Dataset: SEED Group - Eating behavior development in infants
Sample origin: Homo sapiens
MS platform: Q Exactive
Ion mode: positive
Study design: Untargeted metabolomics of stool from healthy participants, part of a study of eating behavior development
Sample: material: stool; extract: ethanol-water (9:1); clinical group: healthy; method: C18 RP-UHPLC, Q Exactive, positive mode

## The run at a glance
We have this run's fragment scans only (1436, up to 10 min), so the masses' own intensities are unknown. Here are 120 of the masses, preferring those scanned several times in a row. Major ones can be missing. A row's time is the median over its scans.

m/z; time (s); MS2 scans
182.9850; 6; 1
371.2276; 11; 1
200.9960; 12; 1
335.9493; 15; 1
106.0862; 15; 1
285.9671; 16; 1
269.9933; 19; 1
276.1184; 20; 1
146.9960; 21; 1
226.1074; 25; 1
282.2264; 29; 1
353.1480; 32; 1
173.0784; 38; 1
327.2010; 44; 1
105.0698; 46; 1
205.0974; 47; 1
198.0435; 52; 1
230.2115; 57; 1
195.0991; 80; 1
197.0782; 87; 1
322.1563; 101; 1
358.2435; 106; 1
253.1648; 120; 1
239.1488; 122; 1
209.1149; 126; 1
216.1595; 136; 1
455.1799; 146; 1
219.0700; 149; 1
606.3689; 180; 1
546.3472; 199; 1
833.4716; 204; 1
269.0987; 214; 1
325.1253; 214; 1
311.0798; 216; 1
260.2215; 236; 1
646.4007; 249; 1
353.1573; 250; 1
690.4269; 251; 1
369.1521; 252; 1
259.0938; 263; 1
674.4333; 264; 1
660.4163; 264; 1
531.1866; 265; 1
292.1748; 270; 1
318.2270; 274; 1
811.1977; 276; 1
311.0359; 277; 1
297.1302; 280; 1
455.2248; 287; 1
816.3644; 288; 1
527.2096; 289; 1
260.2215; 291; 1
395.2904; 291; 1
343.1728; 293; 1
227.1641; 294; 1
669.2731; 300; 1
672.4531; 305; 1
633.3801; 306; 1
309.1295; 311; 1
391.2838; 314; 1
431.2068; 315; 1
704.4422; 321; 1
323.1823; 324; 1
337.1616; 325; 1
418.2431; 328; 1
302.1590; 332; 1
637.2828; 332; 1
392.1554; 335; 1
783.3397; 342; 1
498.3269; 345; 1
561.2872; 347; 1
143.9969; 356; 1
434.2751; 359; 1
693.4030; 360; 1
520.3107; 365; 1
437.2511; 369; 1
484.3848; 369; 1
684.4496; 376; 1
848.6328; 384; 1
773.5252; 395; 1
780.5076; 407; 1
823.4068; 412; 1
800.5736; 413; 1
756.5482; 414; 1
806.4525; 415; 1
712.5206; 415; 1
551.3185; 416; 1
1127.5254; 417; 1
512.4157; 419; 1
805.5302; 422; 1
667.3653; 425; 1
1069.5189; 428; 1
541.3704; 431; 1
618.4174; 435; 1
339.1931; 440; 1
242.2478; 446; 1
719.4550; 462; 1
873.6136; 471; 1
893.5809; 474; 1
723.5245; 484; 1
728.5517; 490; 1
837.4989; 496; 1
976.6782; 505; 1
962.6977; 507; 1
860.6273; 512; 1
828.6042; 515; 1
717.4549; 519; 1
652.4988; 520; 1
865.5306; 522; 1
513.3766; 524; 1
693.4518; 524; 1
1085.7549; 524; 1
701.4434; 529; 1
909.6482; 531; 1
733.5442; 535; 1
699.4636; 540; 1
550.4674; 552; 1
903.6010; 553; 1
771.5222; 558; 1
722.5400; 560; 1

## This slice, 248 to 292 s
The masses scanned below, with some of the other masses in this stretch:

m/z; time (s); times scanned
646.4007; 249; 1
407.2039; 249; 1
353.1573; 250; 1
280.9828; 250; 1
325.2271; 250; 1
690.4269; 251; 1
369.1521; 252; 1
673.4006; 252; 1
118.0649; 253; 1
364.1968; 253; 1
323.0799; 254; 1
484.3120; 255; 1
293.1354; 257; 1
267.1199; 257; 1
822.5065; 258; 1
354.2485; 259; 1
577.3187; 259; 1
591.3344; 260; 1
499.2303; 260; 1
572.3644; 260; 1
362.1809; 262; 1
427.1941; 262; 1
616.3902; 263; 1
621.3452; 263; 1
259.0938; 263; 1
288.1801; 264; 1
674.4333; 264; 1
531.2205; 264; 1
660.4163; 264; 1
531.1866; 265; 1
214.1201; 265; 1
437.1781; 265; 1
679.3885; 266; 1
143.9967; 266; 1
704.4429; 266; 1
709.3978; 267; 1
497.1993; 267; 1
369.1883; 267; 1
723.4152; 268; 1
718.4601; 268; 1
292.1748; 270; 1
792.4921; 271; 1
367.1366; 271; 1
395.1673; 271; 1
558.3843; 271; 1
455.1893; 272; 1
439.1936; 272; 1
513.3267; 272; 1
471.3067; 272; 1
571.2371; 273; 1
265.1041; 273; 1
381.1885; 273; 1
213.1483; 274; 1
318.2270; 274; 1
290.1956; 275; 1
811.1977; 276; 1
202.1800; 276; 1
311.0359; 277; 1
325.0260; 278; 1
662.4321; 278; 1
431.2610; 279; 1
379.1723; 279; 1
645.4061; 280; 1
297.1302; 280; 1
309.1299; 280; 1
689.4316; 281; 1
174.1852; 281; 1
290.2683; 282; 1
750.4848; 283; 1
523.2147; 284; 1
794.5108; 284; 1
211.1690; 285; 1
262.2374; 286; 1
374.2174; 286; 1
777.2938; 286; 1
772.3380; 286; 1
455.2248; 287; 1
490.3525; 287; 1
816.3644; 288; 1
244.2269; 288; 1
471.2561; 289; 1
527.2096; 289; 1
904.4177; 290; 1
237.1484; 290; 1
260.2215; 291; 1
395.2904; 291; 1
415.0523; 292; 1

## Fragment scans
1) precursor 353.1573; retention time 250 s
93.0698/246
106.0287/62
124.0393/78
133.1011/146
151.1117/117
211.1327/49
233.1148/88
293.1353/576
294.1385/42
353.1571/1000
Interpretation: C16H26NaO7+; most likely C16H26O7 as [M+Na]+. No structure assigned. (p = 0.95).
Peak assignments:
  353.1571 C16H26NaO7+ (precursor)
  293.1353 C14H22NaO5+ (loss of C2H4O2)
  233.1148 C12H18NaO3+
  211.1327 C12H19O3+
  151.1117 C10H15O+
  93.0698 C7H9+

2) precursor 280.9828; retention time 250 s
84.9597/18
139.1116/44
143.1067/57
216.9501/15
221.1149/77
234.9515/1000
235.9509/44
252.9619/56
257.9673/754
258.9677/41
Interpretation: Reads as inorganic or metal-containing ion. (p = 0.80)

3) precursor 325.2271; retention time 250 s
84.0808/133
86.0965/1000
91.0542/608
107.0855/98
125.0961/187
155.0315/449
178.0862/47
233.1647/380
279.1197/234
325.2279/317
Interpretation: [M]+ of C21H29N2O, probably Denatonium, CC[N+](CC)(CC(=O)Nc1c(C)cccc1C)Cc1ccccc1. (p = 0.85).
Ranked candidates for C21H29N2O [M]+:
  Denatonium, CC[N+](CC)(CC(=O)Nc1c(C)cccc1C)Cc1ccccc1 85%
  other 15%
Peak assignments:
  325.2279 C21H29N2O+ (precursor)
  233.1647 C14H21N2O+ (loss of C7H8)
  125.0961 C8H13O+
  107.0855 C8H11+ (*c1c(C)cccc1C)
  91.0542 C7H7+ benzyl/tropylium
  86.0965 C5H12N+
  84.0808 C5H10N+

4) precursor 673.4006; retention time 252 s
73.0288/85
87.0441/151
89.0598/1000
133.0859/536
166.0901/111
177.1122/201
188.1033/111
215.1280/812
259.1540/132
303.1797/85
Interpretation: Ion formula probably C31H61O15+. (p = 0.54).
Ranked candidates for C31H60O15 [M+H]+:
  O=C(O)CCCCCCCC(=O)OCCOCCOCCOCCOCCOCCOCCOCCOCCOCCOCCO (in silico) 21%
  other 79%
Peak assignments:
  303.1797 C15H27O6+
  259.1540 C13H23O5+
  215.1280 C11H19O4+
  177.1122 C8H17O4+
  89.0598 C4H9O2+
  87.0441 C4H7O2+
  73.0288 C3H5O2+

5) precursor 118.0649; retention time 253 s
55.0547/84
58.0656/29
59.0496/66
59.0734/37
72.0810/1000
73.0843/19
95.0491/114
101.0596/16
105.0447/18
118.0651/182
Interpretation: Composition C8H8N+; not identified further. A better scan would help confirm this. Some main peaks are unassigned, so the spectrum may be mixed.

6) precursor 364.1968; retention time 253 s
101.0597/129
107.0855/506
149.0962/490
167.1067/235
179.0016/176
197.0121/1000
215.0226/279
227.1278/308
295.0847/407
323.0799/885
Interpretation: Composition C16H30NO8+; not identified further. A better scan would help confirm this.

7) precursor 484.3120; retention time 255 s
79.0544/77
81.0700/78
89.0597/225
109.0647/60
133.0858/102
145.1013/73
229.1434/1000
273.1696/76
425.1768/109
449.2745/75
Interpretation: C22H46NO10+; most likely C22H42O10 as [M+NH4]+. No structure assigned. (p = 0.75).
Ranked candidates for C22H42O10 [M+NH4]+:
  bis[2-[2-(2-hydroxyethoxy)ethoxy]ethyl] decanedioate, O=C(CCCCCCCCC(=O)OCCOCCOCCO)OCCOCCOCCO 12%
  O=C(O)CCCCCCCCC(=O)OCCOCCOCCOCCOCCOCCO (in silico) 6%
  other 82%
Peak assignments:
  449.2745 C22H41O9+ (loss of H2O + NH3)
  229.1434 C12H21O4+
  145.1013 C11H13+
  109.0647 C7H9O+
  89.0597 C4H9O2+
  81.0700 C6H9+
  79.0544 C6H7+

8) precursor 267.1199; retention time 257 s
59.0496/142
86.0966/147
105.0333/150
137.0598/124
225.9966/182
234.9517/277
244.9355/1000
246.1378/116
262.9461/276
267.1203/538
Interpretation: Low-mass fragments fit 59.0496 C3H7O+. No formula scored well. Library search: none.

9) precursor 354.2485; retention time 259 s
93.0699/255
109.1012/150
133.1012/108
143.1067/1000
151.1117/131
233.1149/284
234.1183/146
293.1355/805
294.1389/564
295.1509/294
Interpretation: C16H36NO7+; most likely C16H32O7 as [M+NH4]+. No structure assigned.

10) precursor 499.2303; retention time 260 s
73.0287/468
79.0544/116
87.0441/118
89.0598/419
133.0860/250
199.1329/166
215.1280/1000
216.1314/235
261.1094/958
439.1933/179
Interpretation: Ion formula probably C26H36NaO8+. (p = 0.60).
Peak assignments:
  261.1094 C13H18NaO4+
  215.1280 C11H19O4+
  199.1329 C11H19O3+
  89.0598 C4H9O2+
  87.0441 C4H7O2+
  79.0544 C6H7+
  73.0287 C3H5O2+

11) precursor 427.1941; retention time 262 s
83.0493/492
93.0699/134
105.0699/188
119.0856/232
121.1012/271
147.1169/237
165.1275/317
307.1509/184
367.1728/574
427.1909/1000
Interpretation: Mass differences fit C2H4O2 to 367.1728. Low-mass fragments fit 165.1275 C11H17O+, 147.1169 C11H15+, 121.1012 C9H13+, 119.0856 C9H11+, 105.0699 C8H9+, 93.0699 C7H9+, 83.0493 C5H7O+. Ranked ion formulas (unconfirmed): C19H32NaO9+, score 0.37; C25H31O4S+, score 0.24. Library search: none.

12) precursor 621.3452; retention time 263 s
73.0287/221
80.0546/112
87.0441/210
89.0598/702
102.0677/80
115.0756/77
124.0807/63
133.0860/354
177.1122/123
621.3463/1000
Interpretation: C28H54NaO13+; most likely C28H54O13 as [M+Na]+. No structure assigned. Another ion of the same compound would help confirm this. (p = 0.71).
Peak assignments:
  621.3463 C28H54NaO13+ (precursor)
  177.1122 C8H17O4+
  115.0756 C6H11O2+
  89.0598 C4H9O2+
  87.0441 C4H7O2+
  73.0287 C3H5O2+

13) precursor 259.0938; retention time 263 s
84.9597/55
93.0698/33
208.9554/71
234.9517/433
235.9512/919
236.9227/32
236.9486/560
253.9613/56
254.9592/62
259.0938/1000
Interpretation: Ion formula probably C13H16NaO4+. The call may need more than this one scan. Some main peaks are unassigned, so the spectrum may be mixed.

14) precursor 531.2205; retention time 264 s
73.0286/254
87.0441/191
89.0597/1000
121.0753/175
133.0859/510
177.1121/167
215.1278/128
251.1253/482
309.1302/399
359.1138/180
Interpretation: Low-mass fragments fit 89.0597 C4H9O2+, 87.0441 C4H7O2+, 73.0286 C3H5O2+. Often a marker: 89.0597 (polyethylene glycol unit); isomers are possible. No formula scored well. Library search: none.

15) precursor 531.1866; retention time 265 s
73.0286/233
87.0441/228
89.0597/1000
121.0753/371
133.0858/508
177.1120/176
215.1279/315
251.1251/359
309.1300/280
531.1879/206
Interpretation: Low-mass fragments fit 89.0597 C4H9O2+, 87.0441 C4H7O2+, 73.0286 C3H5O2+. Often a marker: 89.0597 (polyethylene glycol unit); isomers are possible. No formula scored well. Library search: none.

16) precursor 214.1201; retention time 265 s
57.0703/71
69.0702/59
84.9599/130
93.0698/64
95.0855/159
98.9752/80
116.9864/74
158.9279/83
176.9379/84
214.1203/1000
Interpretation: Tentatively DEET, CCN(CC)C(=O)c1cccc(C)c1 (C12H17NO, [M+Na]+). Another ion of the same compound would help confirm this. (p = 0.53).
Peak assignments:
  214.1203 C12H17NNaO+ (precursor)
  95.0855 C7H11+
  93.0698 C7H9+
  69.0702 C5H9+
  57.0703 C4H9+

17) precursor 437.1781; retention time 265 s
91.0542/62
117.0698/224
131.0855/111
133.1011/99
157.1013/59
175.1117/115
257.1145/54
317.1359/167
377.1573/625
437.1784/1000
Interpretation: C20H30NaO9+; most likely C20H30O9 as [M+Na]+. No structure assigned. (p = 0.99). Class: Carboxylic acids and derivatives.
Peak assignments:
  437.1784 C20H30NaO9+ (precursor)
  377.1573 C18H26NaO7+ (loss of C2H4O2)
  317.1359 C16H22NaO5+
  257.1145 C14H18NaO3+
  175.1117 C12H15O+
  157.1013 C12H13+
  131.0855 C10H11+
  117.0698 C9H9+
  91.0542 C7H7+

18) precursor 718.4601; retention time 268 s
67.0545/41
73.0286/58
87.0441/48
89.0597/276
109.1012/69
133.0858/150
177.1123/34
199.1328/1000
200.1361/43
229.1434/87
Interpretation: C33H68NO15+; most likely C33H64O15 as [M+NH4]+. No structure assigned. (p = 0.74).
Peak assignments:
  229.1434 C12H21O4+
  199.1328 C11H19O3+
  109.1012 C8H13+
  89.0597 C4H9O2+
  87.0441 C4H7O2+
  73.0286 C3H5O2+
  67.0545 C5H7+

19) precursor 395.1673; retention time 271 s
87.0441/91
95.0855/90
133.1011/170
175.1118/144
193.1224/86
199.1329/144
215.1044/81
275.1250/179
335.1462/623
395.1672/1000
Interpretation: C18H28NaO8+; most likely C18H28O8 as [M+Na]+. No structure assigned. (p = 0.99). Class: Carboxylic acids and derivatives.
Ranked candidates for C18H28O8 [M+Na]+:
  CC(=O)OC(C)CC(CC(CC1CCCC(=O)O1)OC(C)=O)OC(C)=O (in silico) 6%
  CC(=O)OC(C)C(OC(C)=O)C(OC(C)=O)C1(C)OC(=O)CCC1(C)C 4%
  other 90%
Peak assignments:
  395.1672 C18H28NaO8+ (precursor)
  335.1462 C16H24NaO6+ (loss of C2H4O2)
  275.1250 C14H20NaO4+
  215.1044 C12H16NaO2+
  199.1329 C11H19O3+
  193.1224 C12H17O2+
  175.1118 C12H15O+
  95.0855 C7H11+
  87.0441 C4H7O2+

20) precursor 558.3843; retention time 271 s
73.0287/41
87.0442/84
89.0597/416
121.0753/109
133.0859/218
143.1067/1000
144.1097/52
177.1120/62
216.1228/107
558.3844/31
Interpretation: C26H56NO11+; most likely C26H52O11 as [M+NH4]+. No structure assigned. A better scan would help confirm this. (p = 0.90).
Ranked candidates for C26H52O11 [M+NH4]+:
  O=C(CCCCCCCCCO)OCCOCCOCCOCCOCCOCCOCCOCCO (in silico) 12%
  other 88%
Peak assignments:
  558.3844 C26H56NO11+ (precursor)
  216.1228 C10H18NO4+
  177.1120 C8H17O4+
  143.1067 C8H15O2+
  89.0597 C4H9O2+
  87.0442 C4H7O2+
  73.0287 C3H5O2+

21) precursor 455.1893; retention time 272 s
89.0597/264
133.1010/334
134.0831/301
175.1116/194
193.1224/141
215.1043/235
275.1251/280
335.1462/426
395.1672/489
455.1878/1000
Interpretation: C20H32NaO10+; most likely C20H32O10 as [M+Na]+. No structure assigned. (p = 0.79).
Ranked candidates for C20H32O10 [M+Na]+:
  5,6,7,8-tetraacetyloxydodecanoic acid, CCCCC(OC(C)=O)C(OC(C)=O)C(OC(C)=O)C(CCCC(=O)O)OC(C)=O 20%
  other 80%
Peak assignments:
  455.1878 C20H32NaO10+ (precursor)
  395.1672 C18H28NaO8+ (loss of C2H4O2)
  335.1462 C16H24NaO6+
  275.1251 C14H20NaO4+
  215.1043 C12H16NaO2+
  193.1224 C12H17O2+
  175.1116 C12H15O+
  89.0597 C4H9O2+

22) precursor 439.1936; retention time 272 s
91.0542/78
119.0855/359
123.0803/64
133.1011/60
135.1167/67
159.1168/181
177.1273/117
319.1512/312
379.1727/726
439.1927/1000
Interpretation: C20H32NaO9+; most likely C20H32O9 as [M+Na]+. No structure assigned. (p = 0.99). Class: Carboxylic acids and derivatives.
Peak assignments:
  439.1927 C20H32NaO9+ (precursor)
  379.1727 C18H28NaO7+ (loss of C2H4O2)
  319.1512 C16H24NaO5+
  177.1273 C12H17O+
  159.1168 C12H15+
  135.1167 C10H15+
  123.0803 C8H11O+
  119.0855 C9H11+
  91.0542 C7H7+

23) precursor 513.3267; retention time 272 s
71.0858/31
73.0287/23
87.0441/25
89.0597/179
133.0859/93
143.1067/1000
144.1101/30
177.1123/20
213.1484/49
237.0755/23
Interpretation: Tentatively CCCCCC(=O)OCCOCCOCCOCCOCCOCCOCCOCCOCCO (C24H48O11, [M+H]+). (p = 0.57).
Ranked candidates for C24H48O11 [M+H]+:
  CCCCCC(=O)OCCOCCOCCOCCOCCOCCOCCOCCOCCO 57%
  other 43%
Peak assignments:
  213.1484 C12H21O3+
  143.1067 C8H15O2+
  89.0597 C4H9O2+

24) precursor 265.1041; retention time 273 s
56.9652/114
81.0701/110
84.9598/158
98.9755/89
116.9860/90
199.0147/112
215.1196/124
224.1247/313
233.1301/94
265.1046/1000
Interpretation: Composition C12H18NaO5+; not identified further. A better scan would help confirm this.

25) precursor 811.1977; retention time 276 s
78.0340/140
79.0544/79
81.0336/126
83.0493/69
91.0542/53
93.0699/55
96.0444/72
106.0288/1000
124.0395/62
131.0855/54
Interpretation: Ion formula probably C42H31N6O12+. (p = 0.86).
Peak assignments:
  131.0855 C10H11+
  124.0395 C6H6NO2+
  106.0288 C6H4NO+
  96.0444 C5H6NO+
  93.0699 C7H9+
  91.0542 C7H7+
  83.0493 C5H7O+
  81.0336 C5H5O+
  79.0544 C6H7+
  78.0340 C5H4N+

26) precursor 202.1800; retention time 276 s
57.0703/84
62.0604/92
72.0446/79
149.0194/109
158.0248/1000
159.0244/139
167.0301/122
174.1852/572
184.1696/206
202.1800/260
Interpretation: C11H24NO2+; most likely C11H23NO2 as [M+H]+. No structure assigned. Some main peaks are unassigned, so the spectrum may be mixed.

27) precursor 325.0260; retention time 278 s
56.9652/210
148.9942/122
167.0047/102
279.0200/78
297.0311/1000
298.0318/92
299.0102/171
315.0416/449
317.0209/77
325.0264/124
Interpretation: Probably not a sample metabolite as such: calcium adduct ion, CaC9H17O8S+. (p = 0.63)

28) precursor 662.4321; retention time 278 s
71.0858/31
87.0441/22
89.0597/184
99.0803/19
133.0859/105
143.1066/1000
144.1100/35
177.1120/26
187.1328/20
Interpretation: [M+NH4]+ of C30H60O14, probably CCCCCC(=O)OCCOCCOCCOCCOCCOCCOCCOCCOCCOCCOCCOCCO. (p = 0.74). Class: Fatty Acyls.
Ranked candidates for C30H60O14 [M+NH4]+:
  CCCCCC(=O)OCCOCCOCCOCCOCCOCCOCCOCCOCCOCCOCCOCCO 74%
  other 26%
Peak assignments:
  143.1066 C8H15O2+ (*CCOC(=O)CCCCC)
  89.0597 C4H9O2+ (*CCOCCO)

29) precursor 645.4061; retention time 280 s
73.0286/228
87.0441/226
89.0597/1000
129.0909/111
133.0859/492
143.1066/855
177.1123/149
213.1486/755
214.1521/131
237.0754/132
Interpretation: Comes out with scan 28, and the two masses fit one molecule, C30H60O14, as [M+NH4]+ there and [M+H]+ here. The ion is then C30H61O14+.
Peak assignments:
  237.0754 C12H13O5+
  213.1486 C12H21O3+
  177.1123 C8H17O4+
  143.1066 C8H15O2+
  129.0909 C7H13O2+
  89.0597 C4H9O2+
  87.0441 C4H7O2+
  73.0286 C3H5O2+

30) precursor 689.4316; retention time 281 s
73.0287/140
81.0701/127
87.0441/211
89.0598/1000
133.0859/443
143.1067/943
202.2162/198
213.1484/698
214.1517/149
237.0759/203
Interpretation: Ion formula probably C32H65O15+. The call may need more than this one scan. (p = 0.62).
Ranked candidates for C32H64O15 [M+H]+:
  C=CCOCCOCCOCCOCCOCCOCCOCCOCCOCCOCCOCCOCCOCCOCCOC 24%
  other 76%
Peak assignments:
  237.0759 C12H13O5+
  213.1484 C12H21O3+
  143.1067 C8H15O2+
  89.0598 C4H9O2+
  87.0441 C4H7O2+
  81.0701 C6H9+
  73.0287 C3H5O2+

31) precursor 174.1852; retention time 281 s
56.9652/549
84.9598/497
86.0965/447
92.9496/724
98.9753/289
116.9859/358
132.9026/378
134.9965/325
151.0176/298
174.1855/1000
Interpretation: Composition C10H24NO+; not identified further. Possibly formed in the source. Some main peaks are unassigned, so the spectrum may be mixed.

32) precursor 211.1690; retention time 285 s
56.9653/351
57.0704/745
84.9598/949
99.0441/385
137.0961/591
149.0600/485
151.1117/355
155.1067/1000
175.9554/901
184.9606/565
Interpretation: C13H23O2+; most likely C13H22O2 as [M+H]+. No structure assigned. (p = 0.88).
Peak assignments:
  155.1067 C9H15O2+ (loss of C4H8)
  151.1117 C10H15O+ (loss of C3H8O)
  137.0961 C9H13O+ (loss of C4H10O)
  99.0441 C5H7O2+
  57.0704 C4H9+

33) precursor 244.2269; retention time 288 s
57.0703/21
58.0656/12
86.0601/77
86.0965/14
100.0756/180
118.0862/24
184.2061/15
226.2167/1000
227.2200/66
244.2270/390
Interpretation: C14H30NO2+; most likely C14H29NO2 as [M+H]+. No structure assigned. (p = 0.95).
Peak assignments:
  244.2270 C14H30NO2+ (precursor)
  226.2167 C14H28NO+ (loss of H2O)
  100.0756 C5H10NO+
  86.0601 C4H8NO+

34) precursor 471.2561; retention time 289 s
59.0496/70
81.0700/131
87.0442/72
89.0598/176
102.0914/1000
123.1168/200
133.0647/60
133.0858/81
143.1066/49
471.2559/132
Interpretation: Ion formula probably C22H40NaO9+. Another ion of the same compound would help confirm this. Some main peaks are unassigned, so the spectrum may be mixed.

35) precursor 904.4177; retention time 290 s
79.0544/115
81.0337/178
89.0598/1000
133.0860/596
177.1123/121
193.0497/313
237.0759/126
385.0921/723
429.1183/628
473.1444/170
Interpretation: Ion formula probably C42H66NO20+. (p = 0.68).
Peak assignments:
  473.1444 C24H25O10+
  429.1183 C22H21O9+
  385.0921 C20H17O8+
  237.0759 C12H13O5+
  193.0497 C10H9O4+
  177.1123 C8H17O4+
  89.0598 C4H9O2+
  81.0337 C5H5O+
  79.0544 C6H7+

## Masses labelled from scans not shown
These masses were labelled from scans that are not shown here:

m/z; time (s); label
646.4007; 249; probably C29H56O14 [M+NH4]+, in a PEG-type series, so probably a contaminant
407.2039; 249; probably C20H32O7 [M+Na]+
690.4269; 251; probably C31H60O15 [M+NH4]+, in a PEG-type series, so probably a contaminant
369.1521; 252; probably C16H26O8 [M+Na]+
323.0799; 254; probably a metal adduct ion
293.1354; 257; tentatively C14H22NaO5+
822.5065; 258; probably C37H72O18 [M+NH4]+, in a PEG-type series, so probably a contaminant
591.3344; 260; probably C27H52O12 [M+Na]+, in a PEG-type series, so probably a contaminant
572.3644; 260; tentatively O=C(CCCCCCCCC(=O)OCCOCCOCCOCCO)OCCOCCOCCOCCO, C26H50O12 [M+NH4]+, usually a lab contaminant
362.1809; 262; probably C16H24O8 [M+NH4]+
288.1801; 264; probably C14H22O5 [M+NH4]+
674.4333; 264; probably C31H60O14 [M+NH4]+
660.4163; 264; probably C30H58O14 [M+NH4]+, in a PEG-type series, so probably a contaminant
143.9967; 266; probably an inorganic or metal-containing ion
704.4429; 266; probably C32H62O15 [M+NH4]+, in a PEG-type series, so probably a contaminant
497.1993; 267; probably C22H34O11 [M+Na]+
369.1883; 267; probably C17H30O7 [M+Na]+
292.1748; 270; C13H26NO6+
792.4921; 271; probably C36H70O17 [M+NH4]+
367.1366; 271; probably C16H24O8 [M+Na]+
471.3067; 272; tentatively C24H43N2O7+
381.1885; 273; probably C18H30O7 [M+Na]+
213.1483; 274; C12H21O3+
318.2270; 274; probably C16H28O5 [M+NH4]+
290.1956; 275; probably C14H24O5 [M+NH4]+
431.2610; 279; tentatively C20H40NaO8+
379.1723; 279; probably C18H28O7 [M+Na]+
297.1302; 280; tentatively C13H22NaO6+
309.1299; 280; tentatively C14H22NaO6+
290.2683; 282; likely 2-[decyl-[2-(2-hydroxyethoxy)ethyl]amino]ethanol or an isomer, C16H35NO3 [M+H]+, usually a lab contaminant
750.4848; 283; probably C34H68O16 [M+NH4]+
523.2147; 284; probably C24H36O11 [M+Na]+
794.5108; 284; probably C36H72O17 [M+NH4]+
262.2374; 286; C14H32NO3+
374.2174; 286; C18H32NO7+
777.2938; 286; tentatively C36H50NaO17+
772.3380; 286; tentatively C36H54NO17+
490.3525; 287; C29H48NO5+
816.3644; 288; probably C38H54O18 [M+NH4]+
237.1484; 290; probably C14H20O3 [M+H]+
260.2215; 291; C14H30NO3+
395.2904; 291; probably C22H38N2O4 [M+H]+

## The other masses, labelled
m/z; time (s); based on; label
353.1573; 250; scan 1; probably C16H26O7 [M+Na]+
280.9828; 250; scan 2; probably an inorganic or metal-containing ion
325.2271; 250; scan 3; likely Denatonium, C21H29N2O [M]+, usually a lab contaminant
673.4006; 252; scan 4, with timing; probably [M+H]+ of the molecule that gives 690.4269 (C31H60O15), in a PEG-type series, so probably a contaminant
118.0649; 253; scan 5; probably C8H8N+ (the spectrum may be mixed)
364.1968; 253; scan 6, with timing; probably [M+NH4]+ of the molecule that gives 369.1521 (C16H26O8)
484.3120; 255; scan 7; probably C22H42O10 [M+NH4]+, in a PEG-type series, so probably a contaminant
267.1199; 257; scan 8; unassigned
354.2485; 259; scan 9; probably C16H32O7 [M+NH4]+
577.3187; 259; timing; probably [M+Na]+ of the molecule that gives 572.3644 (tentatively O=C(CCCCCCCCC(=O)OCCOCCOCCOCCO)OCCOCCOCCOCCO), usually a lab contaminant
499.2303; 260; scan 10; tentatively C26H36NaO8+
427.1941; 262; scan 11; unassigned
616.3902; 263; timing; probably [M+NH4]+ of the molecule that gives 621.3452 (C28H54O13)
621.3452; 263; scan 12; probably C28H54O13 [M+Na]+
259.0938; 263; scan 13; tentatively C13H16NaO4+ (the spectrum may be mixed)
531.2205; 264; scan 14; unassigned
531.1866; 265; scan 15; unassigned
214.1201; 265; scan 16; tentatively DEET, C12H17NO [M+Na]+
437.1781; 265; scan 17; probably C20H30O9 [M+Na]+
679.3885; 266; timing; probably [M+Na]+ of the molecule that gives 674.4333 (C31H60O14)
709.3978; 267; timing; probably [M+Na]+ of the molecule that gives 704.4429 (C32H62O15), in a PEG-type series, so probably a contaminant
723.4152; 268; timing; probably [M+Na]+ of the molecule that gives 718.4601 (C33H64O15)
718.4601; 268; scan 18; probably C33H64O15 [M+NH4]+
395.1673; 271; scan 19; probably C18H28O8 [M+Na]+
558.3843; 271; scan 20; probably C26H52O11 [M+NH4]+
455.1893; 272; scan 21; probably C20H32O10 [M+Na]+
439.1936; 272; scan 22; probably C20H32O9 [M+Na]+
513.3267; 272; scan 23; tentatively CCCCCC(=O)OCCOCCOCCOCCOCCOCCOCCOCCOCCO, C24H48O11 [M+H]+, usually a lab contaminant
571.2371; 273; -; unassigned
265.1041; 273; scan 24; probably C12H18NaO5+
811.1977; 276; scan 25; tentatively C42H31N6O12+
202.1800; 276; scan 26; probably C11H23NO2 [M+H]+ (the spectrum may be mixed)
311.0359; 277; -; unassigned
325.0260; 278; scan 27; probably a calcium adduct ion
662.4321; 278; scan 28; likely CCCCCC(=O)OCCOCCOCCOCCOCCOCCOCCOCCOCCOCCOCCOCCO, C30H60O14 [M+NH4]+, usually a lab contaminant
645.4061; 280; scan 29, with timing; probably [M+H]+ of the molecule that gives 662.4321 (C30H60O14), usually a lab contaminant
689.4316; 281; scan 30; tentatively C32H65O15+
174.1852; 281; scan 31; probably C10H24NO+ (the spectrum may be mixed)
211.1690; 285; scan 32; probably C13H22O2 [M+H]+
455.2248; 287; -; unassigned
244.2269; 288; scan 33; probably C14H29NO2 [M+H]+
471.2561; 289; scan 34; tentatively C22H40NaO9+ (the spectrum may be mixed)
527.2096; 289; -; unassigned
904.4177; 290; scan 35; tentatively C42H66NO20+
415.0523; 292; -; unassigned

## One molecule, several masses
- At 251 s, 2 masses probably come from one molecule, C31H60O15, in a PEG-type series, so probably a contaminant: 690.4269 [M+NH4]+ and 673.4006 [M+H]+.
- At 252 s, 2 masses probably come from one molecule, C16H26O8: 369.1521 [M+Na]+ and 364.1968 [M+NH4]+.
- At 260 s, 2 masses probably come from one molecule, tentatively O=C(CCCCCCCCC(=O)OCCOCCOCCOCCO)OCCOCCOCCOCCO (C26H50O12), usually a lab contaminant: 572.3644 [M+NH4]+ and 577.3187 [M+Na]+.
- At 263 s, 2 masses probably come from one molecule, C28H54O13: 621.3452 [M+Na]+ and 616.3902 [M+NH4]+.
- At 264 s, 2 masses probably come from one molecule, C31H60O14: 674.4333 [M+NH4]+ and 679.3885 [M+Na]+.
- At 266 s, 2 masses probably come from one molecule, C32H62O15, in a PEG-type series, so probably a contaminant: 704.4429 [M+NH4]+ and 709.3978 [M+Na]+.
- At 268 s, 2 masses probably come from one molecule, C33H64O15: 718.4601 [M+NH4]+ and 723.4152 [M+Na]+.
- At 278 s, 2 masses probably come from one molecule, likely CCCCCC(=O)OCCOCCOCCOCCOCCOCCOCCOCCOCCOCCOCCOCCO (C30H60O14), usually a lab contaminant: 662.4321 [M+NH4]+ and 645.4061 [M+H]+.